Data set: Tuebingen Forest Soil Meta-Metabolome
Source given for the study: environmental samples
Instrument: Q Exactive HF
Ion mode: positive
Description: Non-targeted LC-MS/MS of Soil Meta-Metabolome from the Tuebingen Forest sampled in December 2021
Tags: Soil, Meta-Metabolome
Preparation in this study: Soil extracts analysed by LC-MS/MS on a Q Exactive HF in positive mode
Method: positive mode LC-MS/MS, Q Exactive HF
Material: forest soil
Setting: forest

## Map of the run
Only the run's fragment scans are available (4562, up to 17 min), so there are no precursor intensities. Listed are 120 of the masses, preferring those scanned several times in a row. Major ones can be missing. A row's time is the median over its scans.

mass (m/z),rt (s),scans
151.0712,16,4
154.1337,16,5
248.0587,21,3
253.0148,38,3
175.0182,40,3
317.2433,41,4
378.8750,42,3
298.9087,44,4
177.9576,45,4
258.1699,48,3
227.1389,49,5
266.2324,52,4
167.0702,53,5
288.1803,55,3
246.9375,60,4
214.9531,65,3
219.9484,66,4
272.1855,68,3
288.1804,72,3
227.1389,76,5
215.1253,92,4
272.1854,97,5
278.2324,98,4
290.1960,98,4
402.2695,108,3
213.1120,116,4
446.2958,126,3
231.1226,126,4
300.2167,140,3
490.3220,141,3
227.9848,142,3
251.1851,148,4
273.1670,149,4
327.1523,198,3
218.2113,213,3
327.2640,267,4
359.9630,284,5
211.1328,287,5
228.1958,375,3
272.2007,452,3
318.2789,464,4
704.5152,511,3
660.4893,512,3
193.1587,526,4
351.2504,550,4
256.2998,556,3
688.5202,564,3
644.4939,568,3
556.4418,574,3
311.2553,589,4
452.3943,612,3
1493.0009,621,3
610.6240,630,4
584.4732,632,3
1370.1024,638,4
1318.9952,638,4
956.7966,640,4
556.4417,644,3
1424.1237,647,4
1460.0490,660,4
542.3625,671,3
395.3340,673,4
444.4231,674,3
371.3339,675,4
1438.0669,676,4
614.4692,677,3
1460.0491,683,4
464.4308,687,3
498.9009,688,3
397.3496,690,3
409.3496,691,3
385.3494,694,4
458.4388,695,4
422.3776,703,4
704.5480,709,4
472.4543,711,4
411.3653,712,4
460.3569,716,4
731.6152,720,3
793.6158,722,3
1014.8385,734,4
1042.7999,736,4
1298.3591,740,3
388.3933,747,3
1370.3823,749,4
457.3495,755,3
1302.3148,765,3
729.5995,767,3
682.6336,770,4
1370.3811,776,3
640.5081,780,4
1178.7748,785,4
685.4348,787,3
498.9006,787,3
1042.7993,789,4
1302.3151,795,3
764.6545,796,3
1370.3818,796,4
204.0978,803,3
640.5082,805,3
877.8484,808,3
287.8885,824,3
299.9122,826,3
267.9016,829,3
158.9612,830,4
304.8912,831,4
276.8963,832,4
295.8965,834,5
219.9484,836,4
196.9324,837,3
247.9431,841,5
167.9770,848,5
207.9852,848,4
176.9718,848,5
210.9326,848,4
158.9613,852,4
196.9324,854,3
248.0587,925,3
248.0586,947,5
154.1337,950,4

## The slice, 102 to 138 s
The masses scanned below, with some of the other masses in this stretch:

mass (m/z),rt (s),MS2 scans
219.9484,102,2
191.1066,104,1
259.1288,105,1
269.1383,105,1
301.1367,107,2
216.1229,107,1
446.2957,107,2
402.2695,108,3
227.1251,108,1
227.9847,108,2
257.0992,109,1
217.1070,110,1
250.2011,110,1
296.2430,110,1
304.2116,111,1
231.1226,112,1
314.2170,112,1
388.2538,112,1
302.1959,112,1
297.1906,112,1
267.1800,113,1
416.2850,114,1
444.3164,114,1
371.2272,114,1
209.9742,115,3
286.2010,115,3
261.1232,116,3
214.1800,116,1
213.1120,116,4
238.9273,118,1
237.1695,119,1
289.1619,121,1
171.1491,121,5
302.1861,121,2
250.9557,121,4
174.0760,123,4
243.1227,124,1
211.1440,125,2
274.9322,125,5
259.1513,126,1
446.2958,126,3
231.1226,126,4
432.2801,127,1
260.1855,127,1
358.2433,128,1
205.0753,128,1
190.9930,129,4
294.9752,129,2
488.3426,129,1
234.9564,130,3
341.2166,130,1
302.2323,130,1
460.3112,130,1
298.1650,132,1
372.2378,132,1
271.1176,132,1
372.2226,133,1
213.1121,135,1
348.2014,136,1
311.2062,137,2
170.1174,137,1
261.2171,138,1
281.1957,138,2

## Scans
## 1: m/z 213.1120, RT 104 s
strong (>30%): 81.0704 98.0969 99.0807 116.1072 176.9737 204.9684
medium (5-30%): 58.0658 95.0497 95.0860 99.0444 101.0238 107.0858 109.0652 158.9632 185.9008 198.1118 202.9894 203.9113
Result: The ion is C11H17O4+. A better scan would help confirm this. Some main peaks are unassigned, so the spectrum may be mixed.

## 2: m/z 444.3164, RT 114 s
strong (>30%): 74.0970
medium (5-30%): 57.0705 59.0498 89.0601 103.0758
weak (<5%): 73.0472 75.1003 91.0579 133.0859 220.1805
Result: Ion formula probably C20H46NO9+. Likely class: Organooxygen compounds.
Assigned peaks:
  57.0705 = C4H9+
  59.0498 = C3H7O+
  89.0601 = C4H9O2+
  103.0758 = C5H11O2+
  133.0859 = C6H13O3+

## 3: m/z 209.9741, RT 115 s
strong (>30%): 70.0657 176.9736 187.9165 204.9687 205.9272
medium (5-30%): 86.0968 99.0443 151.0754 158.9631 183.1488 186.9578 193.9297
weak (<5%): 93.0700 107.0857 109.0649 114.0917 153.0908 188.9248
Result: Formula: undetermined. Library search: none.

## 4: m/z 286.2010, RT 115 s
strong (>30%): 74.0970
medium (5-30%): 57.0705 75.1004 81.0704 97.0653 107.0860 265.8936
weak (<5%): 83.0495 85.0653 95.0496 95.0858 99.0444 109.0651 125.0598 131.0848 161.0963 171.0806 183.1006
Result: The ion is C15H28NO4+.
Assigned peaks:
  57.0705 = C4H9+
  81.0704 = C6H9+
  83.0495 = C5H7O+
  85.0653 = C5H9O+
  95.0496 = C6H7O+
  95.0858 = C7H11+
  97.0653 = C6H9O+
  99.0444 = C5H7O2+
  107.0860 = C8H11+
  109.0651 = C7H9O+
  125.0598 = C7H9O2+

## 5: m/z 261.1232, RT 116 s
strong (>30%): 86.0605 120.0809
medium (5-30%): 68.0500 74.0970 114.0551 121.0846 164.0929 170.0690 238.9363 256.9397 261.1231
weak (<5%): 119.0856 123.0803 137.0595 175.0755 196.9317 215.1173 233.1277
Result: C14H17N2O3+; most likely C14H16N2O3 as [M+H]+. No structure assigned. Likely class: Carboxylic acids and derivatives.
Assigned peaks:
  68.0500 = C4H6N+
  74.0970 = C4H12N+
  86.0605 = C4H8NO+
  114.0551 = C5H8NO2+
  120.0809 = C8H10N+
  261.1231 = C14H17N2O3+ (precursor)

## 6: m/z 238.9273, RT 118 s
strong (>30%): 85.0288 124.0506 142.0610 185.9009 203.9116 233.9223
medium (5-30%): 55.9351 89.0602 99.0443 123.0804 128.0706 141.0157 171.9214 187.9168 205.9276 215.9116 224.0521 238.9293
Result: Probably not a sample metabolite as such: iron adduct ion, FeC4H6NO5Cl+.

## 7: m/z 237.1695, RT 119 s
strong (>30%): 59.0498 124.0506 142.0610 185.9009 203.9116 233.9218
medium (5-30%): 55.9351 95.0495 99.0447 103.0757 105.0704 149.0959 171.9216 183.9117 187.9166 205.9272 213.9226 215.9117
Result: Ion formula probably C11H25O5+. Some main peaks are unassigned, so the spectrum may be mixed.

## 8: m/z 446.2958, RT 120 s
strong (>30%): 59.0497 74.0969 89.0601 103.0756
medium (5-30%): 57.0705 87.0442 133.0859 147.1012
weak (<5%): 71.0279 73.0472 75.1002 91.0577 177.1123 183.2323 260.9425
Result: The ion is C19H44NO10+. Likely class: Organooxygen compounds.
Assigned peaks:
  57.0705 = C4H9+
  59.0497 = C3H7O+
  87.0442 = C4H7O2+
  89.0601 = C4H9O2+
  103.0756 = C5H11O2+
  133.0859 = C6H13O3+
  147.1012 = C7H15O3+
  177.1123 = C8H17O4+

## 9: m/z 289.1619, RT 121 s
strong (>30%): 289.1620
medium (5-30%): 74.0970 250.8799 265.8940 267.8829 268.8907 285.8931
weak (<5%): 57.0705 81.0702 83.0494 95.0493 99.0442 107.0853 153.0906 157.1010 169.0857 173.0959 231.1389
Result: The ion is C12H26NaO6+. Another ion of the same compound would help confirm this.

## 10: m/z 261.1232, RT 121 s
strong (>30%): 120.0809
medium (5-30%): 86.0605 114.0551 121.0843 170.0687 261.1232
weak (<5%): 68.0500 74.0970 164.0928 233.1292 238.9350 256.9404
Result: Formula C14H16N2O3, ion [M+H]+. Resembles cyclo(Phe-4-Hyp) (O=C1NC(Cc2ccccc2)C(=O)N2CC(O)CC12) but not peak for peak; possibly an isomer. Could also be cyclo(-L-Phe-D-6-Hyp) (O=C1C(Cc2ccccc2)NC(=O)C2(O)CCCN12). Belongs to Organic acids and derivatives / Carboxylic acids and derivatives.
Assigned peaks:
  114.0551 = C5H8NO2+
  120.0809 = C8H10N+
  233.1292 = C13H17N2O2+
  261.1232 = C14H17N2O3+ (precursor)

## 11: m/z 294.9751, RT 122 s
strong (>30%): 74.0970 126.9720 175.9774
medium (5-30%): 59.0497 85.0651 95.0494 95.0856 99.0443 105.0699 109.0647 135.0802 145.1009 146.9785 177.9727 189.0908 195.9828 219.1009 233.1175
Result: Small ions: 85.0651 C5H9O+, 74.0970 C4H12N+, 59.0497 C3H7O+. Formula: undetermined. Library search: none.

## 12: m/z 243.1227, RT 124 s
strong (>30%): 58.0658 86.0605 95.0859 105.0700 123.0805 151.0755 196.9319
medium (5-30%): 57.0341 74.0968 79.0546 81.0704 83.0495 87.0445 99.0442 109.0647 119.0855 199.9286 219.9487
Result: Ion formula probably C12H19O5+.
Assigned peaks:
  57.0341 = C3H5O+
  79.0546 = C6H7+
  81.0704 = C6H9+
  83.0495 = C5H7O+
  87.0445 = C4H7O2+
  95.0859 = C7H11+
  99.0442 = C5H7O2+
  105.0700 = C8H9+
  109.0647 = C7H9O+
  119.0855 = C9H11+
  123.0805 = C8H11O+
  151.0755 = C9H11O2+
Possible structures for C12H18O5 [M+H]+ (probability):
  CC(=O)OCC1(COC(C)=O)CCC2OC2C1, p=0.14
  CC(=O)OCC1C2CCC(O2)C1COC(C)=O, p=0.05
  CC(=O)OC1CCC(OC(C)=O)C2CCC1O2, p=0.05
  none of these, p=0.76

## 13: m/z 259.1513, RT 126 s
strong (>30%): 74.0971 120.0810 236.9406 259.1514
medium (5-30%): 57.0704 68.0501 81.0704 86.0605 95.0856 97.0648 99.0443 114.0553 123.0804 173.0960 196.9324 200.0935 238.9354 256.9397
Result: Small ions: 120.0810 C8H10N+, 95.0856 C7H11+, 81.0704 C6H9+, 57.0704 C4H9+. Formula: undetermined. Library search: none.

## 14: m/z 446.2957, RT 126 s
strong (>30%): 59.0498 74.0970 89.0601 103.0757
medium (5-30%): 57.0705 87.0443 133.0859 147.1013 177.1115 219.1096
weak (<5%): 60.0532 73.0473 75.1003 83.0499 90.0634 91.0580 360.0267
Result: The ion is C19H44NO10+. Likely class: Organooxygen compounds.
Assigned peaks:
  57.0705 = C4H9+
  59.0498 = C3H7O+
  87.0443 = C4H7O2+
  89.0601 = C4H9O2+
  103.0757 = C5H11O2+
  133.0859 = C6H13O3+
  147.1013 = C7H15O3+

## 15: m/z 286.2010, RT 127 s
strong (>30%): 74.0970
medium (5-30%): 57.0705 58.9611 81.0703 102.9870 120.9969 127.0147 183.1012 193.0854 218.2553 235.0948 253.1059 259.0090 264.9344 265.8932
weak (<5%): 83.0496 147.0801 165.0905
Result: The ion is C15H28NO4+.
Assigned peaks:
  57.0705 = C4H9+
  74.0970 = C4H12N+
  81.0703 = C6H9+
  83.0496 = C5H7O+
  147.0801 = C10H11O+
  183.1012 = C10H15O3+

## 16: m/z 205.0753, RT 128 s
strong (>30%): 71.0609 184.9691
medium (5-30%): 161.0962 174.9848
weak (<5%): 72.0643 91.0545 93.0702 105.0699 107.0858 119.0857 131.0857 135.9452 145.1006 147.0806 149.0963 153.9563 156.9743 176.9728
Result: Small ions: 71.0609 C3H7N2+. Formula: undetermined. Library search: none.

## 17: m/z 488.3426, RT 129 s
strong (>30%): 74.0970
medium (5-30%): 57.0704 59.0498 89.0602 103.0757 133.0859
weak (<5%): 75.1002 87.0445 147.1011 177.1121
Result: Ion formula probably C22H50NO10+. This spectrum alone may not be enough to confirm it.
Assigned peaks:
  57.0704 = C4H9+
  59.0498 = C3H7O+
  89.0602 = C4H9O2+
  103.0757 = C5H11O2+
  133.0859 = C6H13O3+
  147.1011 = C7H15O3+

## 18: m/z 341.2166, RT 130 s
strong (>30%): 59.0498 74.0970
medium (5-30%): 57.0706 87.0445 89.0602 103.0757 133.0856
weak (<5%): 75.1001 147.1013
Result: Ion formula probably C15H33O8+. Some main peaks are unassigned, so the spectrum may be mixed.

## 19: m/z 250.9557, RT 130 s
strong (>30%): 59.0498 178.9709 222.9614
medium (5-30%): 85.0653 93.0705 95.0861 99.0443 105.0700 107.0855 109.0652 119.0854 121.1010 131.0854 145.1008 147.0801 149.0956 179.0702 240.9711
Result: Ion formula probably C7H11Cl4O+.

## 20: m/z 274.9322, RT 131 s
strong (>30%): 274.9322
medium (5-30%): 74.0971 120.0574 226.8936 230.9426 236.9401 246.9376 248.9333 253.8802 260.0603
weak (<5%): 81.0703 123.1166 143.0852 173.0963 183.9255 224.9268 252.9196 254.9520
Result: Likely inorganic or metal-containing ion. A better scan would help confirm this.

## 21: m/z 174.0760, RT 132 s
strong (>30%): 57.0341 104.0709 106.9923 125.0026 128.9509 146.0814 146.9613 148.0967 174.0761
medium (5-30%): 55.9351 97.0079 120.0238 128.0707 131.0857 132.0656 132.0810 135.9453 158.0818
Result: Ion formula probably C7H12NO4+. Some main peaks are unassigned, so the spectrum may be mixed.

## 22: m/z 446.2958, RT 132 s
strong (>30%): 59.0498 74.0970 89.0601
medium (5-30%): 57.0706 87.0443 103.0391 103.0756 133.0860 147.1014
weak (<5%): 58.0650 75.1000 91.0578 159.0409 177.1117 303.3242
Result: The ion is C19H44NO10+. Likely class: Organooxygen compounds.
Assigned peaks:
  57.0706 = C4H9+
  59.0498 = C3H7O+
  87.0443 = C4H7O2+
  89.0601 = C4H9O2+
  103.0391 = C4H7O3+
  103.0756 = C5H11O2+
  133.0860 = C6H13O3+
  147.1014 = C7H15O3+

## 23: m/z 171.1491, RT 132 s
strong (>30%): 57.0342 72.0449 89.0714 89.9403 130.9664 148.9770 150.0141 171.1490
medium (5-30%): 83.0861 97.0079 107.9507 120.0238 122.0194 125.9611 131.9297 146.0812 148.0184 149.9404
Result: The ion is C9H19N2O+. Some main peaks are unassigned, so the spectrum may be mixed.

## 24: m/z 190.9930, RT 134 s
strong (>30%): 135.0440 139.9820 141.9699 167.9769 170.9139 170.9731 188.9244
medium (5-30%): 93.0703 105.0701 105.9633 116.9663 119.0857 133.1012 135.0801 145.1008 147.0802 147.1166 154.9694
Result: Likely inorganic or metal-containing ion. A better scan would help confirm this.

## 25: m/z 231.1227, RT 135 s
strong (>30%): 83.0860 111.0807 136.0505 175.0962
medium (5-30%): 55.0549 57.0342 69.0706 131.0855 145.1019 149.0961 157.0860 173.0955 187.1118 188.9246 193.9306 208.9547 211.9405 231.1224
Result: Ion formula probably C11H19O5+.
Assigned peaks:
  55.0549 = C4H7+
  57.0342 = C3H5O+
  69.0706 = C5H9+
  83.0860 = C6H11+
  111.0807 = C7H11O+
  131.0855 = C10H11+
  149.0961 = C10H13O+
  157.0860 = C8H13O3+
  175.0962 = C8H15O4+
  231.1224 = C11H19O5+ (precursor)

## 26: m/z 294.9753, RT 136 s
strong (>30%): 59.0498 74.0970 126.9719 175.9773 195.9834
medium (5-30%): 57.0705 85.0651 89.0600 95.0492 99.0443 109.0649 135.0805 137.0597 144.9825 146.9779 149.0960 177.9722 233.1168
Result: Small ions: 89.0600 C4H9O2+, 85.0651 C5H9O+, 74.0970 C4H12N+, 59.0498 C3H7O+, 57.0705 C4H9+. Formula: undetermined. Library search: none.

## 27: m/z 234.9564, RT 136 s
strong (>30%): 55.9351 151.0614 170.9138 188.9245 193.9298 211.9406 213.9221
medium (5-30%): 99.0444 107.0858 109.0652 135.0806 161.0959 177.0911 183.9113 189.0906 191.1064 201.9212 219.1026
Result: Formula: undetermined. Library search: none.

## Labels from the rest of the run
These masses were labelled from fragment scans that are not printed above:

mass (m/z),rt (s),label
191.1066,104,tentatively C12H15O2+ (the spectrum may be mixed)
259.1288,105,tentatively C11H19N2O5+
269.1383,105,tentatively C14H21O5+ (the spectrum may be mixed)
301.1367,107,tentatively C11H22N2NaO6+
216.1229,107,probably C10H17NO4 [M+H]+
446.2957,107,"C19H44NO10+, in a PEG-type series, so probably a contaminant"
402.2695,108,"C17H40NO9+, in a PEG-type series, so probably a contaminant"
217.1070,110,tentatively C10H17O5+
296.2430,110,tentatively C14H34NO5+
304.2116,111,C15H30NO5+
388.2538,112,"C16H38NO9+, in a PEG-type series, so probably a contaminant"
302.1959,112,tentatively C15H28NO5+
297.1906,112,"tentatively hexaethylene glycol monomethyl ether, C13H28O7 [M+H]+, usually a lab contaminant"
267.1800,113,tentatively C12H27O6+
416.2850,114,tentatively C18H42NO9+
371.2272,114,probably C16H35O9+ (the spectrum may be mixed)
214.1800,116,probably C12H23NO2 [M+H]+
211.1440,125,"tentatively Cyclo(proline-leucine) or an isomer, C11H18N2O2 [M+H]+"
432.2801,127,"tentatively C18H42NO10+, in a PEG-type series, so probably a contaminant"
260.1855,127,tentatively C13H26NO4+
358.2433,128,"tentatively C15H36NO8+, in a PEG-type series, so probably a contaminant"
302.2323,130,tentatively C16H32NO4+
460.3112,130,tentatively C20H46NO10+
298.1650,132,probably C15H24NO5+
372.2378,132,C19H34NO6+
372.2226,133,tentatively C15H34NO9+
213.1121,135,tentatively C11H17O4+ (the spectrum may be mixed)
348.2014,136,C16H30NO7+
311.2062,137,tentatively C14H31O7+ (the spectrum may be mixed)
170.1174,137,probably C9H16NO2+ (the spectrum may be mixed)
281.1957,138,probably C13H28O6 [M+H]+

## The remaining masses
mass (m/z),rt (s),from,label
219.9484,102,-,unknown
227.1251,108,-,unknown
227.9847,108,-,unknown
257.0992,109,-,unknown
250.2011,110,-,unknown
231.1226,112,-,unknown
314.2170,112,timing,"probably [M+NH4]+ of the molecule that gives 297.1906 (tentatively hexaethylene glycol monomethyl ether), usually a lab contaminant"
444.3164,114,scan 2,tentatively C20H46NO9+
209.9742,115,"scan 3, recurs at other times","unknown (perhaps background, or a peak's tail)"
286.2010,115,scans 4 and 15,C15H28NO4+
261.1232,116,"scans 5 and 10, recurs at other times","tentatively cyclo(Phe-4-Hyp) or an isomer, C14H16N2O3 [M+H]+ (perhaps background, or a peak's tail)"
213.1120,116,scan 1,probably C11H17O4+ (the spectrum may be mixed)
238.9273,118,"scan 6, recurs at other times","probably an iron adduct ion (perhaps background, or a peak's tail)"
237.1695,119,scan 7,tentatively C11H25O5+ (the spectrum may be mixed)
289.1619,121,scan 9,probably C12H26NaO6+
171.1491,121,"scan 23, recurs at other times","probably C9H19N2O+ (the spectrum may be mixed) (perhaps background, or a peak's tail)"
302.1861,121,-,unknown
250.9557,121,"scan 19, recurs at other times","tentatively C7H11Cl4O+ (perhaps background, or a peak's tail)"
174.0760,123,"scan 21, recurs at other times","tentatively C7H12NO4+ (the spectrum may be mixed) (perhaps background, or a peak's tail)"
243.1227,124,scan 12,tentatively C12H19O5+
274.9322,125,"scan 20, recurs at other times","probably an inorganic or metal-containing ion (perhaps background, or a peak's tail)"
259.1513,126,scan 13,unknown
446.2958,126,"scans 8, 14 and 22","C19H44NO10+, in a PEG-type series, so probably a contaminant"
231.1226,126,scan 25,tentatively C11H19O5+
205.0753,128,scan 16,unknown
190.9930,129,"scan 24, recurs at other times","probably an inorganic or metal-containing ion (perhaps background, or a peak's tail)"
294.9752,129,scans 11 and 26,unknown
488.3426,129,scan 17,tentatively C22H50NO10+
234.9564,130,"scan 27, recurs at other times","unknown (perhaps background, or a peak's tail)"
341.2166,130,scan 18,tentatively C15H33O8+ (the spectrum may be mixed)
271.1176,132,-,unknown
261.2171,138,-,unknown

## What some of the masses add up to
- At 112 s, 2 masses probably come from one molecule, tentatively hexaethylene glycol monomethyl ether (C13H28O7), usually a lab contaminant: 297.1906 [M+H]+ and 314.2170 [M+NH4]+.